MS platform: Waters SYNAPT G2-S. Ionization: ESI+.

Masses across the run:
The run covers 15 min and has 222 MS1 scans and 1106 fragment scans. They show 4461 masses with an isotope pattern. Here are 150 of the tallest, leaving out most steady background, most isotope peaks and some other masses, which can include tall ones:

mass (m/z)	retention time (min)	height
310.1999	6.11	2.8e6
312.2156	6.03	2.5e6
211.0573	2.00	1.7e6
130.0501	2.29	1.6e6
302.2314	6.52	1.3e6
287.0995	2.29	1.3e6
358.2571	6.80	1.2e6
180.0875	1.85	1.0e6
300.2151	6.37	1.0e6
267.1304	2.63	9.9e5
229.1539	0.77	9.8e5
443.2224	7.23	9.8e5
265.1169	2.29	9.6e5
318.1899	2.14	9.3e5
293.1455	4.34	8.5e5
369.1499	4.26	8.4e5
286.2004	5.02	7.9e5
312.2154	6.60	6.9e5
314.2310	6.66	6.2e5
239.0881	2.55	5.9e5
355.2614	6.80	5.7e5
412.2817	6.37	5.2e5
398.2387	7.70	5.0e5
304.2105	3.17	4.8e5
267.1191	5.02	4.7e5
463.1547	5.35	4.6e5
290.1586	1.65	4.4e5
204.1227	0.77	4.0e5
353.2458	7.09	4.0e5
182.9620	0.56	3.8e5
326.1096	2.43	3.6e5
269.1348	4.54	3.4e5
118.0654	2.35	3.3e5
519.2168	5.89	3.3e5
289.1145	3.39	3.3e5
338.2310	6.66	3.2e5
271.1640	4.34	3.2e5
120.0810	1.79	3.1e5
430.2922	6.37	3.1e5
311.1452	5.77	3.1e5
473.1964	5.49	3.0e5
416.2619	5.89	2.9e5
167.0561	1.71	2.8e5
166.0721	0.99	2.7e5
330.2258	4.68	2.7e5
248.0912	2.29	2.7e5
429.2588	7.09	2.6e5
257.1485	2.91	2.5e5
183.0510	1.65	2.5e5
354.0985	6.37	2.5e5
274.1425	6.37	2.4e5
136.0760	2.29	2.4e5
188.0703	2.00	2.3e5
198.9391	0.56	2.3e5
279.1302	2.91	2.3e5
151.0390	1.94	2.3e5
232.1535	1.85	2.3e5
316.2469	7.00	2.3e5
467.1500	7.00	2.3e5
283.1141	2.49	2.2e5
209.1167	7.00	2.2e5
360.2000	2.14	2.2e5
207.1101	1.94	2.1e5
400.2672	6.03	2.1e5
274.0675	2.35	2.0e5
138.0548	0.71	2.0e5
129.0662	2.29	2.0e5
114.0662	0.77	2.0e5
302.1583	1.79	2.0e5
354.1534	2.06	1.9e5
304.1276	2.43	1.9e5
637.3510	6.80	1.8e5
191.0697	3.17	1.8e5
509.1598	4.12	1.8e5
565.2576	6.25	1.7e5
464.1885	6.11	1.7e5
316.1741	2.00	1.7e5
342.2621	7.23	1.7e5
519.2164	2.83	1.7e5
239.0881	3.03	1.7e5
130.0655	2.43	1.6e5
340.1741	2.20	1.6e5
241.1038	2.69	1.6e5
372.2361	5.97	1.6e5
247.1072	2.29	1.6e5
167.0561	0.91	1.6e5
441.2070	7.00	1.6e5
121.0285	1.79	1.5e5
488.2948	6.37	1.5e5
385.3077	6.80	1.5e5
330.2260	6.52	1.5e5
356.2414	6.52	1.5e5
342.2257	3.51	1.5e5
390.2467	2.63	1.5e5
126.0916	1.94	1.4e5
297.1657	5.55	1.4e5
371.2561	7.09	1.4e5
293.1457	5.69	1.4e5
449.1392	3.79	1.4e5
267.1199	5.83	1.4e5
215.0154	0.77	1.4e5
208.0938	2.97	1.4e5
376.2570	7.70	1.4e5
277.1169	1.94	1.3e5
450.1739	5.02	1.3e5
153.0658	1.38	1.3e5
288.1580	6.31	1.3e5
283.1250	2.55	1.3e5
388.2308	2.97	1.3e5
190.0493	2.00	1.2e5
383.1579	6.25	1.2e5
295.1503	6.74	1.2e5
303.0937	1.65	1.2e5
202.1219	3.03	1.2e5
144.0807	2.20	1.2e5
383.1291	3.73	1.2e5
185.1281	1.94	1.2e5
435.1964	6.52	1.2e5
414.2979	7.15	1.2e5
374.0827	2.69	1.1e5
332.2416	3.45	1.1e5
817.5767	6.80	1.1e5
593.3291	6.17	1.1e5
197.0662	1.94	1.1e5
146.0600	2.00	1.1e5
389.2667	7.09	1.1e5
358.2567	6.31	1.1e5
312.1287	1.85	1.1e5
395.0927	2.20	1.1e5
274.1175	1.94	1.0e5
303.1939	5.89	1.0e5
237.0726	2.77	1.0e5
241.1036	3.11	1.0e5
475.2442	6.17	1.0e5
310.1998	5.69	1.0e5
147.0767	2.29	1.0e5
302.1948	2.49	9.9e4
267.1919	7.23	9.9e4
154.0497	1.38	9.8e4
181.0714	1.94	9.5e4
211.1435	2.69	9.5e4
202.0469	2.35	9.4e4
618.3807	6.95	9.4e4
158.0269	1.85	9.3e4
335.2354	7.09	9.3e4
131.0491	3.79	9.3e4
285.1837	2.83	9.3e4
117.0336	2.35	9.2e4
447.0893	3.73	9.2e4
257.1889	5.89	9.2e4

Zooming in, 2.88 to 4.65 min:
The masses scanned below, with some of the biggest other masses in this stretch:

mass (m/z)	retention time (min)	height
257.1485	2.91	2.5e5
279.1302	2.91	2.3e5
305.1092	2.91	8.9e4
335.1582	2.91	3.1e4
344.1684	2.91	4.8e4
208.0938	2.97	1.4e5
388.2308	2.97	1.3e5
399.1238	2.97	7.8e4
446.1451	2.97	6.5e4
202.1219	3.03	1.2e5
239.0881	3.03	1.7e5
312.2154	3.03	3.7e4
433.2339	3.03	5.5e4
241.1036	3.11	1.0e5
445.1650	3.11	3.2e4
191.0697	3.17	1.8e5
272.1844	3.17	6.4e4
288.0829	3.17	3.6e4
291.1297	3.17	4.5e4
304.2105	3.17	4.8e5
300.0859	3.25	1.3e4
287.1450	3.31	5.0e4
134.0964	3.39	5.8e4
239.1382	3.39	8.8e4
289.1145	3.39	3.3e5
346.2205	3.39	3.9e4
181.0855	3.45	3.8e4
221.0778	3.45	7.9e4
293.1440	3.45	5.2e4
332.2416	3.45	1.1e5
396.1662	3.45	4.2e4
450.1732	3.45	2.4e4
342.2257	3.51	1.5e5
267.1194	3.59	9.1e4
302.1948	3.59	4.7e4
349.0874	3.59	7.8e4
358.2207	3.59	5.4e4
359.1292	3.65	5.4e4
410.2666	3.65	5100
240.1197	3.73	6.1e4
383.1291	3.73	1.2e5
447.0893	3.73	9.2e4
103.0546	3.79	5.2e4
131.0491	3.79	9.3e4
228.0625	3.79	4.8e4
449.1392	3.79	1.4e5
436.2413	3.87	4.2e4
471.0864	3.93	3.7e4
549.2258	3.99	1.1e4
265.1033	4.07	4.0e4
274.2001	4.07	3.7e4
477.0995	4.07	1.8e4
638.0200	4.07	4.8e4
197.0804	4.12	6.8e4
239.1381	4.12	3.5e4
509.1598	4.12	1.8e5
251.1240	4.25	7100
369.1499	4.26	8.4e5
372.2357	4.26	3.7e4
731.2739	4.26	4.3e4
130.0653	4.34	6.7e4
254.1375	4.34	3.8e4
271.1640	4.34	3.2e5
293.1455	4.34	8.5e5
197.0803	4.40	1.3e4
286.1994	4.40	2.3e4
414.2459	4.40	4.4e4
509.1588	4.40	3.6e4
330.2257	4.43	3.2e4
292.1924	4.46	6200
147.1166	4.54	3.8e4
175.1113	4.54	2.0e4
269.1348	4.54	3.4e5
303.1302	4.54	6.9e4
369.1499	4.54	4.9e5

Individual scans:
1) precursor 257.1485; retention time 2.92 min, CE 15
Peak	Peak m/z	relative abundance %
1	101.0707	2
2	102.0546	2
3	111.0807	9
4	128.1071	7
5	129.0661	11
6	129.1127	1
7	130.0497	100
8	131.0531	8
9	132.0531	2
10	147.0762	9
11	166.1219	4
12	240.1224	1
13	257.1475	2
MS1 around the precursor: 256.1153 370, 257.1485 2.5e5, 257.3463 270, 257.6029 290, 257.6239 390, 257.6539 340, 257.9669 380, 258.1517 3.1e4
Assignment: Ion C12H21N2O4+, likely [M+H]+ of C12H20N2O4; structure open. Estimated probability 0.94. Class: Carboxylic acids and derivatives.
Candidates for C12H20N2O4 [M+H]+, with the chance of each: 0.08 C=CCCCCC(=O)NC(CCC(N)=O)C(=O)O (in silico); 0.03 N(2)-[(2E)-3-methylhex-2-enoyl]-glutamine, CCCC(C)=CC(=O)NC(CCC(N)=O)C(=O)O; 0.89 none of these
Peak formulas, by exact mass: 111.0807 C7H11O+ loss of C5H10N2O3; 128.1071 C7H14NO+ loss of C5H7NO3; 129.0661 C5H9N2O2+ loss of C7H12O2; 130.0497 C5H8NO3+ loss of C7H13NO; 147.0762 C5H11N2O3+ loss of C7H10O; 257.1475 C12H21N2O4+ (precursor)

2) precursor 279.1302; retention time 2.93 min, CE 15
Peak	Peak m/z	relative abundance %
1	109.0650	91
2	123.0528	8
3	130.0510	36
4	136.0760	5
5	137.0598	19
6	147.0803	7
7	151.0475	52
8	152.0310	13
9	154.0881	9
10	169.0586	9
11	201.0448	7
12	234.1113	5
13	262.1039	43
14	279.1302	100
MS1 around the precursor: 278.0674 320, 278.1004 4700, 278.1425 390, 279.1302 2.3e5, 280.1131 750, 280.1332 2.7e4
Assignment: Comes out with scan 1, and together they fit one molecule, C12H20N2O4, as [M+H]+ there and [M+Na]+ here. That would make the ion C12H20N2NaO4+.
Peak formulas, by exact mass: 109.0650 C7H9O+ loss of C5H11N2NaO3; 123.0528 C4H8N2NaO+ loss of C8H12O3; 130.0510 C5H8NO3+ loss of C7H12NNaO; 136.0760 C8H10NO+ loss of C4H10NNaO3; 137.0598 C8H9O2+ loss of C4H11N2NaO2; 147.0803 C10H11O+; 151.0475 C5H8N2NaO2+ loss of C7H12O2; 152.0310 C5H7NNaO3+ loss of C7H13NO; 169.0586 C5H10N2NaO3+ loss of C7H10O; 234.1113 C11H17NNaO3+ loss of CH3NO; 262.1039 C12H17NNaO4+ loss of NH3; 279.1302 C12H20N2NaO4+ (precursor)

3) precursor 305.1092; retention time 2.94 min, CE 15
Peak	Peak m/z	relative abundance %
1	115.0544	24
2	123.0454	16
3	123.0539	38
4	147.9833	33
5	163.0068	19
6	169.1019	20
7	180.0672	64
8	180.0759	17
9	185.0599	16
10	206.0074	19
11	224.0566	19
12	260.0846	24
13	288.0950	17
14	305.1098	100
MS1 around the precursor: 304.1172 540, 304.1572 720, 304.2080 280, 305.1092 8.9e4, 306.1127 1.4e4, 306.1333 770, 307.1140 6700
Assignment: Low-mass fragments fit 123.0454 C7H7O2+, 115.0544 C9H7+.

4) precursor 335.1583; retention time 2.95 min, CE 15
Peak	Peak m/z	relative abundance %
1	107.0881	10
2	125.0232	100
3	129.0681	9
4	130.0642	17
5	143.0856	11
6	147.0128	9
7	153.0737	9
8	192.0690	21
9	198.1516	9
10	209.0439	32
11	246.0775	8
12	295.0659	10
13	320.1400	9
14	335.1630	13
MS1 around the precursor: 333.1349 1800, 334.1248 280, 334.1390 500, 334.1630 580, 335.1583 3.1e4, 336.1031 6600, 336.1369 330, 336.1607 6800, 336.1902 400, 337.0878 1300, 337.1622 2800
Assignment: Low-mass fragments fit 143.0856 C11H11+.

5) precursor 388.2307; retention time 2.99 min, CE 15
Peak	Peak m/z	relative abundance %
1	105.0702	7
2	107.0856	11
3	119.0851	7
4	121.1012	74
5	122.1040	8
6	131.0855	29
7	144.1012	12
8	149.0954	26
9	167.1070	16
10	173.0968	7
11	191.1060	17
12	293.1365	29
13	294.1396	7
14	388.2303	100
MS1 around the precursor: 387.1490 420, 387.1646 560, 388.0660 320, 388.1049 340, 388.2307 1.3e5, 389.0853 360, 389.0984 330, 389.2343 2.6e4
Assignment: Tentatively the lipid CAR 12:2;O3 (C19H33NO7, [M+H]+). Estimated probability 0.53.
Peak formulas, by exact mass: 105.0702 C8H9+; 107.0856 C8H11+; 119.0851 C9H11+; 121.1012 C9H13+; 131.0855 C10H11+; 144.1012 C7H14NO2+; 149.0954 C10H13O+; 167.1070 C10H15O2+; 173.0968 C12H13O+; 191.1060 C12H15O2+; 293.1365 C16H21O5+; 388.2303 C19H34NO7+ (precursor)

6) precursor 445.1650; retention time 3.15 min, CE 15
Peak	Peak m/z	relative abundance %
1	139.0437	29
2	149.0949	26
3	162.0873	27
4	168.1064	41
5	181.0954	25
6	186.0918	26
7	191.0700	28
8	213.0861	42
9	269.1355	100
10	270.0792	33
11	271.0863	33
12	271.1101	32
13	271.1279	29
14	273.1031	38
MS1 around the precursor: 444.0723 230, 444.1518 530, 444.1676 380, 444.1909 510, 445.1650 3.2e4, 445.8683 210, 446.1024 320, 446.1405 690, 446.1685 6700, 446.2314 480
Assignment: Neutral losses: C6H8O6 to 269.1355.

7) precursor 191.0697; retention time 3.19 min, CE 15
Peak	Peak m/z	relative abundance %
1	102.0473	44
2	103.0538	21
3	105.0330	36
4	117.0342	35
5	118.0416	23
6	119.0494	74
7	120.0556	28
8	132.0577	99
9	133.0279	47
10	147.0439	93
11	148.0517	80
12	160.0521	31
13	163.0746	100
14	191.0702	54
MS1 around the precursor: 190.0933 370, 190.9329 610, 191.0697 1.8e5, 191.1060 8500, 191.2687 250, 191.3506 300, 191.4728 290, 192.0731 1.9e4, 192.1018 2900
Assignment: Level 4: C11H11O3+.
Peak formulas, by exact mass: 103.0538 C8H7+ loss of C3H4O3; 105.0330 C7H5O+ loss of C4H6O2; 117.0342 C8H5O+ loss of C3H6O2; 119.0494 C8H7O+ loss of C3H4O2; 133.0279 C8H5O2+ loss of C3H6O; 147.0439 C9H7O2+ loss of C2H4O; 163.0746 C10H11O2+ loss of CO; 191.0702 C11H11O3+ (precursor)

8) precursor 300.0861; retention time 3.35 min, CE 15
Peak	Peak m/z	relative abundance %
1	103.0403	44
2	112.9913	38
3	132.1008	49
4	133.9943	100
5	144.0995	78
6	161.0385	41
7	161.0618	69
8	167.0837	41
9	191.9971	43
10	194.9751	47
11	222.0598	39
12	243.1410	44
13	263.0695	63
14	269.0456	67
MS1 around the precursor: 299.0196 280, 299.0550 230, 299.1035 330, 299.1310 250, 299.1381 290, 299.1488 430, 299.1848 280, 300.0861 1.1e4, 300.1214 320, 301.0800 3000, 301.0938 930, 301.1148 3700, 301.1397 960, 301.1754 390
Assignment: Neutral losses: CH5N to 269.0456.

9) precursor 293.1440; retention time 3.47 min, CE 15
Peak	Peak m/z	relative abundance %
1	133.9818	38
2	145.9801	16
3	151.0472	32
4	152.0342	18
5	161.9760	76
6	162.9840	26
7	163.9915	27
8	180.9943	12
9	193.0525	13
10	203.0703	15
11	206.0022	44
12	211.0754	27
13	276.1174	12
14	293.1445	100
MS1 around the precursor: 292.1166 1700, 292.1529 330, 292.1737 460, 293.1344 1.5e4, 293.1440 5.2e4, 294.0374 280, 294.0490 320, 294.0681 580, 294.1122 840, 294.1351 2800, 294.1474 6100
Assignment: Neutral losses: NH3 to 276.1174.

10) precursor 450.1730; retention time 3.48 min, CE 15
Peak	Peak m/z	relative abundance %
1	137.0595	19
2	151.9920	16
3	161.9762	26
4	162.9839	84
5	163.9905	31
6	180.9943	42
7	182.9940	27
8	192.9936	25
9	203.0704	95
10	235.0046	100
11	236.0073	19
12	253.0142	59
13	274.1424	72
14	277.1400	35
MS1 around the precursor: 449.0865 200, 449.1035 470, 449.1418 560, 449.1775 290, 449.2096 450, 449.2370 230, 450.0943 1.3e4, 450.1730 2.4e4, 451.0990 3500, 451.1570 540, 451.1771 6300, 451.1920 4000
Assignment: Composition C22H28NO9+; not identified further. This scan alone may not settle the call. Some main peaks are unassigned, so the spectrum may be mixed.

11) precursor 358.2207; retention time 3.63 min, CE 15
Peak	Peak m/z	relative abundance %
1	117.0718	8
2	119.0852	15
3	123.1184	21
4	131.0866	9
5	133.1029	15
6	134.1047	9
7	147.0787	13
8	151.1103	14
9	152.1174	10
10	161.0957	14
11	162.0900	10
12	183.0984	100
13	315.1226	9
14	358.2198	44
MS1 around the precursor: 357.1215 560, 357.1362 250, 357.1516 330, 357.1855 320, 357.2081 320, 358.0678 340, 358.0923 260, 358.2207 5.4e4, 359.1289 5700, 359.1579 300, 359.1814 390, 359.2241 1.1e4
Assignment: Low-mass fragments fit 131.0866 C10H11+.

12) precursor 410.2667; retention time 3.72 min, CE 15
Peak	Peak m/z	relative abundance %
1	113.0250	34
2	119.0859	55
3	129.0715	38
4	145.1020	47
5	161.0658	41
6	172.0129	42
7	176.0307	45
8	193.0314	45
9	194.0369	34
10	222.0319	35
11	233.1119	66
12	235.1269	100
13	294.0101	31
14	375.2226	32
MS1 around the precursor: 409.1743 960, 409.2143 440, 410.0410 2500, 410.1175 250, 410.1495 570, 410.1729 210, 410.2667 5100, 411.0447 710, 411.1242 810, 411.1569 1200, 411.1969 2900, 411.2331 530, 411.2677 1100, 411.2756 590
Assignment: Low-mass fragments fit 145.1020 C11H13+, 119.0859 C9H11+. The spectrum may be mixed.

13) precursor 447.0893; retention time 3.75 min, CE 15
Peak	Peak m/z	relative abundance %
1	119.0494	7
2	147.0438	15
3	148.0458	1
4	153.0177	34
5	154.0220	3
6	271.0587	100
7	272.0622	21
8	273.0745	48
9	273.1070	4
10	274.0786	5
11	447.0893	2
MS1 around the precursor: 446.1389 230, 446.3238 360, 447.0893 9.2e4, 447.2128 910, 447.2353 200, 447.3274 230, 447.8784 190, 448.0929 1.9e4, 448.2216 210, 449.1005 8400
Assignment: Ion C21H19O11+, likely [M+H]+ of C21H18O11; structure open. Estimated probability 0.94.
Candidates for C21H18O11 [M+H]+, with the chance of each: 0.16 O=C(O)C1OC(Oc2cc(O)c3c(=O)c(-c4ccc(O)cc4)coc3c2)C(O)C(O)C1O; 0.84 none of these
Peak formulas, by exact mass: 119.0494 C8H7O+; 147.0438 C9H7O2+; 153.0177 C7H5O4+; 271.0587 C15H11O5+ loss of C6H8O6; 273.0745 C15H13O5+ loss of C6H6O6; 447.0893 C21H19O11+ (precursor)

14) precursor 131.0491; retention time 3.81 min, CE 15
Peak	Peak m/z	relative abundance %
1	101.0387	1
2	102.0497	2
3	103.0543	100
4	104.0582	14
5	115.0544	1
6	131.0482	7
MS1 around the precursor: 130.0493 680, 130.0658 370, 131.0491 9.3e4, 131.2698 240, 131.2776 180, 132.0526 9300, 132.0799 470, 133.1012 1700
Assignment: Composition C9H7O+; not identified further. Estimated probability 0.99.
Candidates for C9H8O2 [M+H-H2O]+, with the chance of each: 0.20 Cinnamic acid, O=C(O)C=Cc1ccccc1; 0.80 none of these
Peak formulas, by exact mass: 103.0543 C8H7+ loss of CO; 131.0482 C9H7O+ (precursor)

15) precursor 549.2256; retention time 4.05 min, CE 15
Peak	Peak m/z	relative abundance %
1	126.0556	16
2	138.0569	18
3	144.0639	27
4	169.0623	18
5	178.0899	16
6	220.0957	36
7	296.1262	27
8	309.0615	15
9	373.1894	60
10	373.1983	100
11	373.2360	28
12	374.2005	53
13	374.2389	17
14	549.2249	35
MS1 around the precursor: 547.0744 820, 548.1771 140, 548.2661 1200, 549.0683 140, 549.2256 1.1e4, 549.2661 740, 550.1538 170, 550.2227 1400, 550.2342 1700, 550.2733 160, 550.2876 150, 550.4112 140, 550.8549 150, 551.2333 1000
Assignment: Best ion formula, uncertain: C26H38NaO11+. This scan alone may not settle the call. Estimated probability 0.74.
Peak formulas, by exact mass: 169.0623 C10H10NaO+; 309.0615 C14H13O8+; 373.1983 C20H30NaO5+ loss of C6H8O6; 549.2249 C26H38NaO11+ (precursor)

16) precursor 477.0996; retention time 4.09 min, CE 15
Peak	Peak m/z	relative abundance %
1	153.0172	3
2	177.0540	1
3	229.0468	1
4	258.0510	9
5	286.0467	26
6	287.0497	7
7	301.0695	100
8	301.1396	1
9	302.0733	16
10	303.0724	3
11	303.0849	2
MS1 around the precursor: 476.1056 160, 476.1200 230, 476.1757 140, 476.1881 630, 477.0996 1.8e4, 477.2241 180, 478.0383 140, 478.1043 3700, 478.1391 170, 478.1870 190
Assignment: [M+H]+ of C22H20O12; a weak lead is Chrysoeriol glucuronide, COc1cc(-c2cc(=O)c3c(O)cc(OC4OC(C(=O)O)C(O)C(O)C4O)cc3o2)ccc1O or something close to it. Estimated probability 0.52. Class: Flavonoids.
Candidates for C22H20O12 [M+H]+, with the chance of each: 0.26 Chrysoeriol glucuronide, COc1cc(-c2cc(=O)c3c(O)cc(OC4OC(C(=O)O)C(O)C(O)C4O)cc3o2)ccc1O; 0.17 Diosmetin 7-glucuronide, COc1ccc(-c2cc(=O)c3c(O)cc(OC4OC(C(=O)O)C(O)C(O)C4O)cc3o2)cc1O; 0.57 none of these
Peak formulas, by exact mass: 301.0695 C16H13O6+ loss of C6H8O6

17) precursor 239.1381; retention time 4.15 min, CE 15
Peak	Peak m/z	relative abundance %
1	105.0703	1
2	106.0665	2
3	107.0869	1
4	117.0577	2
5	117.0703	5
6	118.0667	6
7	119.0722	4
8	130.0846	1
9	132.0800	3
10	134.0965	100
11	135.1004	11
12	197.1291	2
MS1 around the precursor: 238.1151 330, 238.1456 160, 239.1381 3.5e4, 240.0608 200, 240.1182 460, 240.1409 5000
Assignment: Ion C12H19N2O3+, likely [M+H]+ of C12H18N2O3; structure open. Estimated probability 0.97. Class: Carboxylic acids and derivatives.
Candidates for C12H18N2O3 [M+H]+, with the chance of each: 0.21 CC(=O)NC(CCCCn1cccc1)C(=O)O (in silico); 0.79 none of these
Peak formulas, by exact mass: 117.0703 C9H9+ loss of C3H10N2O3; 118.0667 C8H8N+ loss of C4H11NO3; 134.0965 C9H12N+ loss of C3H7NO3

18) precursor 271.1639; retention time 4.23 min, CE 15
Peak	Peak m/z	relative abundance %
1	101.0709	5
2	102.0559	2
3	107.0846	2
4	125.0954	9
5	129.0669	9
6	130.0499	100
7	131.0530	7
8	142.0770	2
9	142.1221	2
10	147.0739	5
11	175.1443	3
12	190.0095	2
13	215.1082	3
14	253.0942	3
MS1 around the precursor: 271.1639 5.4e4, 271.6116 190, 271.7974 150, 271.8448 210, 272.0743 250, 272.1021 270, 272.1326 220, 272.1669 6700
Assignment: Ion C13H23N2O4+, likely [M+H]+ of C13H22N2O4; structure open. Estimated probability 0.92. Class: Carboxylic acids and derivatives.
Peak formulas, by exact mass: 101.0709 C4H9N2O+ loss of C9H14O3; 125.0954 C8H13O+ loss of C5H10N2O3; 129.0669 C5H9N2O2+ loss of C8H14O2; 130.0499 C5H8NO3+ loss of C8H15NO

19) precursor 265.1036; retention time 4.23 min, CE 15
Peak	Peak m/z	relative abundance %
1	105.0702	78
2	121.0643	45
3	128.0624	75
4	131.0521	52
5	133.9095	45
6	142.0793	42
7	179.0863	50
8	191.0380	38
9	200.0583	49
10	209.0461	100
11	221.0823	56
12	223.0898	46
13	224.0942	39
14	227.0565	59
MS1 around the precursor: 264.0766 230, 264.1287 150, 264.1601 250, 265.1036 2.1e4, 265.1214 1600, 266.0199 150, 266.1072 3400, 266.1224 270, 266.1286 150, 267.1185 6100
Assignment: Low-mass fragments fit 105.0702 C8H9+.

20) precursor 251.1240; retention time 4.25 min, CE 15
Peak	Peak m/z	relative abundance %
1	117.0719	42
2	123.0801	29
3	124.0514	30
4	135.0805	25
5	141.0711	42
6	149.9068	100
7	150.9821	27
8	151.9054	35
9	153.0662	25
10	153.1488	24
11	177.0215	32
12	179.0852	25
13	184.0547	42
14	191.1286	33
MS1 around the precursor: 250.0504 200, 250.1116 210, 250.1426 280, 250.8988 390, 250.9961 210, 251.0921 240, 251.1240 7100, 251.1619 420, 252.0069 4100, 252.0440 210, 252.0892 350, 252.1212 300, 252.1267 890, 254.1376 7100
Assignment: Neutral losses: H3PO4 to 153.1488.

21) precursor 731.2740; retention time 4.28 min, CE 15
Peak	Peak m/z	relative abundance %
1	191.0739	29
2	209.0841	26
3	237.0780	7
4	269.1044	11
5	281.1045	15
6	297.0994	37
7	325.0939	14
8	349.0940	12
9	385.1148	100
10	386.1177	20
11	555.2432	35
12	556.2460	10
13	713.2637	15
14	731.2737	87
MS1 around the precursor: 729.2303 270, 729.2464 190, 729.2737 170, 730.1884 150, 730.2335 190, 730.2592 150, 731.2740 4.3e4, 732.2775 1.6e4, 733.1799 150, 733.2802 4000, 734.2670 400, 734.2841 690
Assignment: Neutral losses: H2O to 713.2637, C6H8O6 to 555.2432. Formula candidates: C39H44N2O10P+ 0.45.

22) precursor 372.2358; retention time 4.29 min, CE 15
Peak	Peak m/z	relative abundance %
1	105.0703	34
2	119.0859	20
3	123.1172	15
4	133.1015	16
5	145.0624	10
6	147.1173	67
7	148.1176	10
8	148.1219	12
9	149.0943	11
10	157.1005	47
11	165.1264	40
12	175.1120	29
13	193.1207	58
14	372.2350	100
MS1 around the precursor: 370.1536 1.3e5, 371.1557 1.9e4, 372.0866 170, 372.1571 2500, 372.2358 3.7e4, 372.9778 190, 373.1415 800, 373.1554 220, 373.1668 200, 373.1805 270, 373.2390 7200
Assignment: Low-mass fragments fit 147.1173 C11H15+, 133.1015 C10H13+, 123.1172 C9H15+, 119.0859 C9H11+, 105.0703 C8H9+.

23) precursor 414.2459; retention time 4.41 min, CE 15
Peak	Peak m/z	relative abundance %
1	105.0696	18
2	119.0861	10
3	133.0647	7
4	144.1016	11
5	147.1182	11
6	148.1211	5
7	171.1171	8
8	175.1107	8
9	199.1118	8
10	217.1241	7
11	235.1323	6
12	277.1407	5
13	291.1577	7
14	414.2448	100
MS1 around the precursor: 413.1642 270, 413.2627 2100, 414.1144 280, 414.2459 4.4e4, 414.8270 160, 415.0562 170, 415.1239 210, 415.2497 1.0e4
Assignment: Low-mass fragments fit 171.1171 C13H15+, 119.0861 C9H11+. Formula candidates: C19H37NNaO7+ 0.14.

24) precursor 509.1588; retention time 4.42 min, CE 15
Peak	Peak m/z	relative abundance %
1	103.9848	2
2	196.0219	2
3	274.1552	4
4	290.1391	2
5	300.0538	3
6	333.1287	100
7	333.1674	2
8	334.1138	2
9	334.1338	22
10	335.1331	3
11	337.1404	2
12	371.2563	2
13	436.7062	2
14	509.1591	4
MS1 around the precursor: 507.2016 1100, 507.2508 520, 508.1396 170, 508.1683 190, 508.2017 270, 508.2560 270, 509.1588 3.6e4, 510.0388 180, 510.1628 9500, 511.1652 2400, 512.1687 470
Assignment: Best ion formula, uncertain: C22H30NaO12+. Estimated probability 0.85.
Peak formulas, by exact mass: 333.1287 C16H22NaO6+ loss of C6H8O6; 509.1591 C22H30NaO12+ (precursor)

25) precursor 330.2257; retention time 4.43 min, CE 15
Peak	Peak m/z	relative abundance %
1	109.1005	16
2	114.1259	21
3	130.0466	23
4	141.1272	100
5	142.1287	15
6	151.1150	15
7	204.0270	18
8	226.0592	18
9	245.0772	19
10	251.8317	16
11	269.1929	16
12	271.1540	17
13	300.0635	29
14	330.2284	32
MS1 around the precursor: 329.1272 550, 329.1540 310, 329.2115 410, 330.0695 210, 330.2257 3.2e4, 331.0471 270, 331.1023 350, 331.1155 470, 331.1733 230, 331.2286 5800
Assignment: Composition C17H32NO5+; not identified further. This scan alone may not settle the call. Some main peaks are unassigned, so the spectrum may be mixed.

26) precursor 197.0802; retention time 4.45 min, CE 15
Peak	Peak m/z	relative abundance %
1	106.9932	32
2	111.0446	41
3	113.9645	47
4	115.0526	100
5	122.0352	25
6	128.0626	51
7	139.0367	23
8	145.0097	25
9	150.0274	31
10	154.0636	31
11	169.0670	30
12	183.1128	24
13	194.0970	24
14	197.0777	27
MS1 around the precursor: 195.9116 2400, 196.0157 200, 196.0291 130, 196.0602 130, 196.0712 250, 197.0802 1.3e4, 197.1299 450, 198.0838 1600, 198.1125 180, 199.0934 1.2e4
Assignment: Best ion formula, uncertain: C10H13O4+. Some main peaks are unassigned, so the spectrum may be mixed.

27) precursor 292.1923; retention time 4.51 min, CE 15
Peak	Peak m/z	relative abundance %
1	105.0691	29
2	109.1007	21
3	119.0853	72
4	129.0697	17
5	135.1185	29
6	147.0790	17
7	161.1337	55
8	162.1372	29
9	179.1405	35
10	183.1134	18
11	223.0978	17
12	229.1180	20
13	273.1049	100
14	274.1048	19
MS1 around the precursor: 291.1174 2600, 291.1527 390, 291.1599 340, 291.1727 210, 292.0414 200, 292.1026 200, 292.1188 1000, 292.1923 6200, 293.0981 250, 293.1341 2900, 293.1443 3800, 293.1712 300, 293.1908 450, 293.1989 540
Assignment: Low-mass fragments fit 161.1337 C12H17+.

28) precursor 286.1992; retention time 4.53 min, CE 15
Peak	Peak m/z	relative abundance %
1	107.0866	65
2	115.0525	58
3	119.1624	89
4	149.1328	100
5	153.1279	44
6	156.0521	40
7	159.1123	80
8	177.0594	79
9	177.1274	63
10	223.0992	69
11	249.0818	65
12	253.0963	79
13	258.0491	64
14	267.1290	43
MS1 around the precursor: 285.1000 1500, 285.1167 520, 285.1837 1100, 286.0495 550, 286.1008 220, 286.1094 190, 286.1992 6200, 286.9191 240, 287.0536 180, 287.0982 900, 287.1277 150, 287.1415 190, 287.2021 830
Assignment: Low-mass fragments fit 149.1328 C11H17+.

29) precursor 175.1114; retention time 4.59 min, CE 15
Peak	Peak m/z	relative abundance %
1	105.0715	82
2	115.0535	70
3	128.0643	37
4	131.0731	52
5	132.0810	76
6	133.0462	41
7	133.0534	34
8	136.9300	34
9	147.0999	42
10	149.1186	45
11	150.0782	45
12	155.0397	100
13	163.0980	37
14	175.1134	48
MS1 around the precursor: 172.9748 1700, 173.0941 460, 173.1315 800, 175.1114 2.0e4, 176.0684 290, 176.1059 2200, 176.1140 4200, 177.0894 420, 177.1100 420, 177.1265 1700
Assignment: Best ion formula, uncertain: C12H15O+. Another ion of the same compound would help confirm this. Some main peaks are unassigned, so the spectrum may be mixed.

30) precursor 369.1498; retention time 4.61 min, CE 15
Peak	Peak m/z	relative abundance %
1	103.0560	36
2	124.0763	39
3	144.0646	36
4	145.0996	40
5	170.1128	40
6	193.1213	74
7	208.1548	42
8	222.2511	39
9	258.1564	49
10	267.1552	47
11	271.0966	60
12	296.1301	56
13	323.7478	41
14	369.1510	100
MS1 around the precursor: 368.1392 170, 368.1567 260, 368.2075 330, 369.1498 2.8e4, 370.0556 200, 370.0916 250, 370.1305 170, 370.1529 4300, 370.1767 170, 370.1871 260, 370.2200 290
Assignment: Composition C16H26NaO8+; not identified further. This scan alone may not settle the call. Some main peaks are unassigned, so the spectrum may be mixed.

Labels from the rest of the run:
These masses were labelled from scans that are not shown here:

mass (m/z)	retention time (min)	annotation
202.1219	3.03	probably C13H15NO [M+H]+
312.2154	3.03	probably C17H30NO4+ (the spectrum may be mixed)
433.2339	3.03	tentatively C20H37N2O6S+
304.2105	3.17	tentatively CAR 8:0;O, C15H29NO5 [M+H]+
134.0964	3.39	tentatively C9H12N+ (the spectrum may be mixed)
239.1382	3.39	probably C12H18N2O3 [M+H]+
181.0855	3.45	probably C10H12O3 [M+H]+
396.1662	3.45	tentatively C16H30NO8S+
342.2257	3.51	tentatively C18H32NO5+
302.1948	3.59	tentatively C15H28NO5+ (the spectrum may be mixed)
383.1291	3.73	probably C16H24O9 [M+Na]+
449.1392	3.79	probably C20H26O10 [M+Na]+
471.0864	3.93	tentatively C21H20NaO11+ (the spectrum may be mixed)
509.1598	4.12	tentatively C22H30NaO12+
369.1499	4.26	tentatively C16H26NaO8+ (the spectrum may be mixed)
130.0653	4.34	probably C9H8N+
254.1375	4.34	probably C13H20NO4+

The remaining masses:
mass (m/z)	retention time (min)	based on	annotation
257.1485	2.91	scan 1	probably C12H20N2O4 [M+H]+
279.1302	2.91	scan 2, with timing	probably [M+Na]+ of the molecule that gives 257.1485 (C12H20N2O4)
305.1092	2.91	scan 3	unknown
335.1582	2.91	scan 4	unknown
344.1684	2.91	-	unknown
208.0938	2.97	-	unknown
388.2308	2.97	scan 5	tentatively CAR 12:2;O3, C19H33NO7 [M+H]+
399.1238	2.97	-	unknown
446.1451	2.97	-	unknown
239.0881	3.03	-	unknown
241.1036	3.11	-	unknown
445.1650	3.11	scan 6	unknown
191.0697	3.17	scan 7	C11H11O3+
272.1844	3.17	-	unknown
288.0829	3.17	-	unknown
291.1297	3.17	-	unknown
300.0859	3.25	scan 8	unknown
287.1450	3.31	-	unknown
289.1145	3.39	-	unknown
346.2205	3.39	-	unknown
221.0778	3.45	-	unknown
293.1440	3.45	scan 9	unknown
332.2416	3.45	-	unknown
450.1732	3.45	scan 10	probably C22H28NO9+ (the spectrum may be mixed)
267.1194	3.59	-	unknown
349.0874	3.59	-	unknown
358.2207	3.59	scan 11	unknown
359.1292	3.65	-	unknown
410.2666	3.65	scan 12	unknown
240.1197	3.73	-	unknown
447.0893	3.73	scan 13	probably C21H18O11 [M+H]+
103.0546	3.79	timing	probably an in-source fragment of the molecule that gives 131.0491 (C9H7O+)
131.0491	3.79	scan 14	C9H7O+
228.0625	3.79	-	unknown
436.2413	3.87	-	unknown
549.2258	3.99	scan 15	tentatively C26H38NaO11+
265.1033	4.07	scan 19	unknown
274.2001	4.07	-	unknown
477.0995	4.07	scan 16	tentatively Chrysoeriol glucuronide or an isomer, C22H20O12 [M+H]+
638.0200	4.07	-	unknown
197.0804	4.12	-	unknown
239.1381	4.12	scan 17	probably C12H18N2O3 [M+H]+
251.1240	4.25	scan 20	unknown
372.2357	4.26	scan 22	unknown
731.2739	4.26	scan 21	unknown
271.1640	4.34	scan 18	probably C13H22N2O4 [M+H]+
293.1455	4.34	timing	probably [M+Na]+ of the molecule that gives 271.1640 (C13H22N2O4)
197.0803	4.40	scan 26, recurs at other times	tentatively C10H13O4+ (the spectrum may be mixed) (perhaps background, or a peak's tail)
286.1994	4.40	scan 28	unknown
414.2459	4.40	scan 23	unknown
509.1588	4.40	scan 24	tentatively C22H30NaO12+
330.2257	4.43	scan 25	probably C17H32NO5+ (the spectrum may be mixed)
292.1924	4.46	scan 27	unknown
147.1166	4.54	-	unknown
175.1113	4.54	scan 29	tentatively C12H15O+ (the spectrum may be mixed)
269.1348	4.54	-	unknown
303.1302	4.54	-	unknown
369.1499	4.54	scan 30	probably C16H26NaO8+ (the spectrum may be mixed)

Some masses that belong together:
- At 2.91 min, 2 masses probably come from one molecule, C12H20N2O4: 257.1485 [M+H]+ and 279.1302 [M+Na]+.
- At 4.34 min, 2 masses probably come from one molecule, C13H22N2O4: 271.1640 [M+H]+ and 293.1455 [M+Na]+.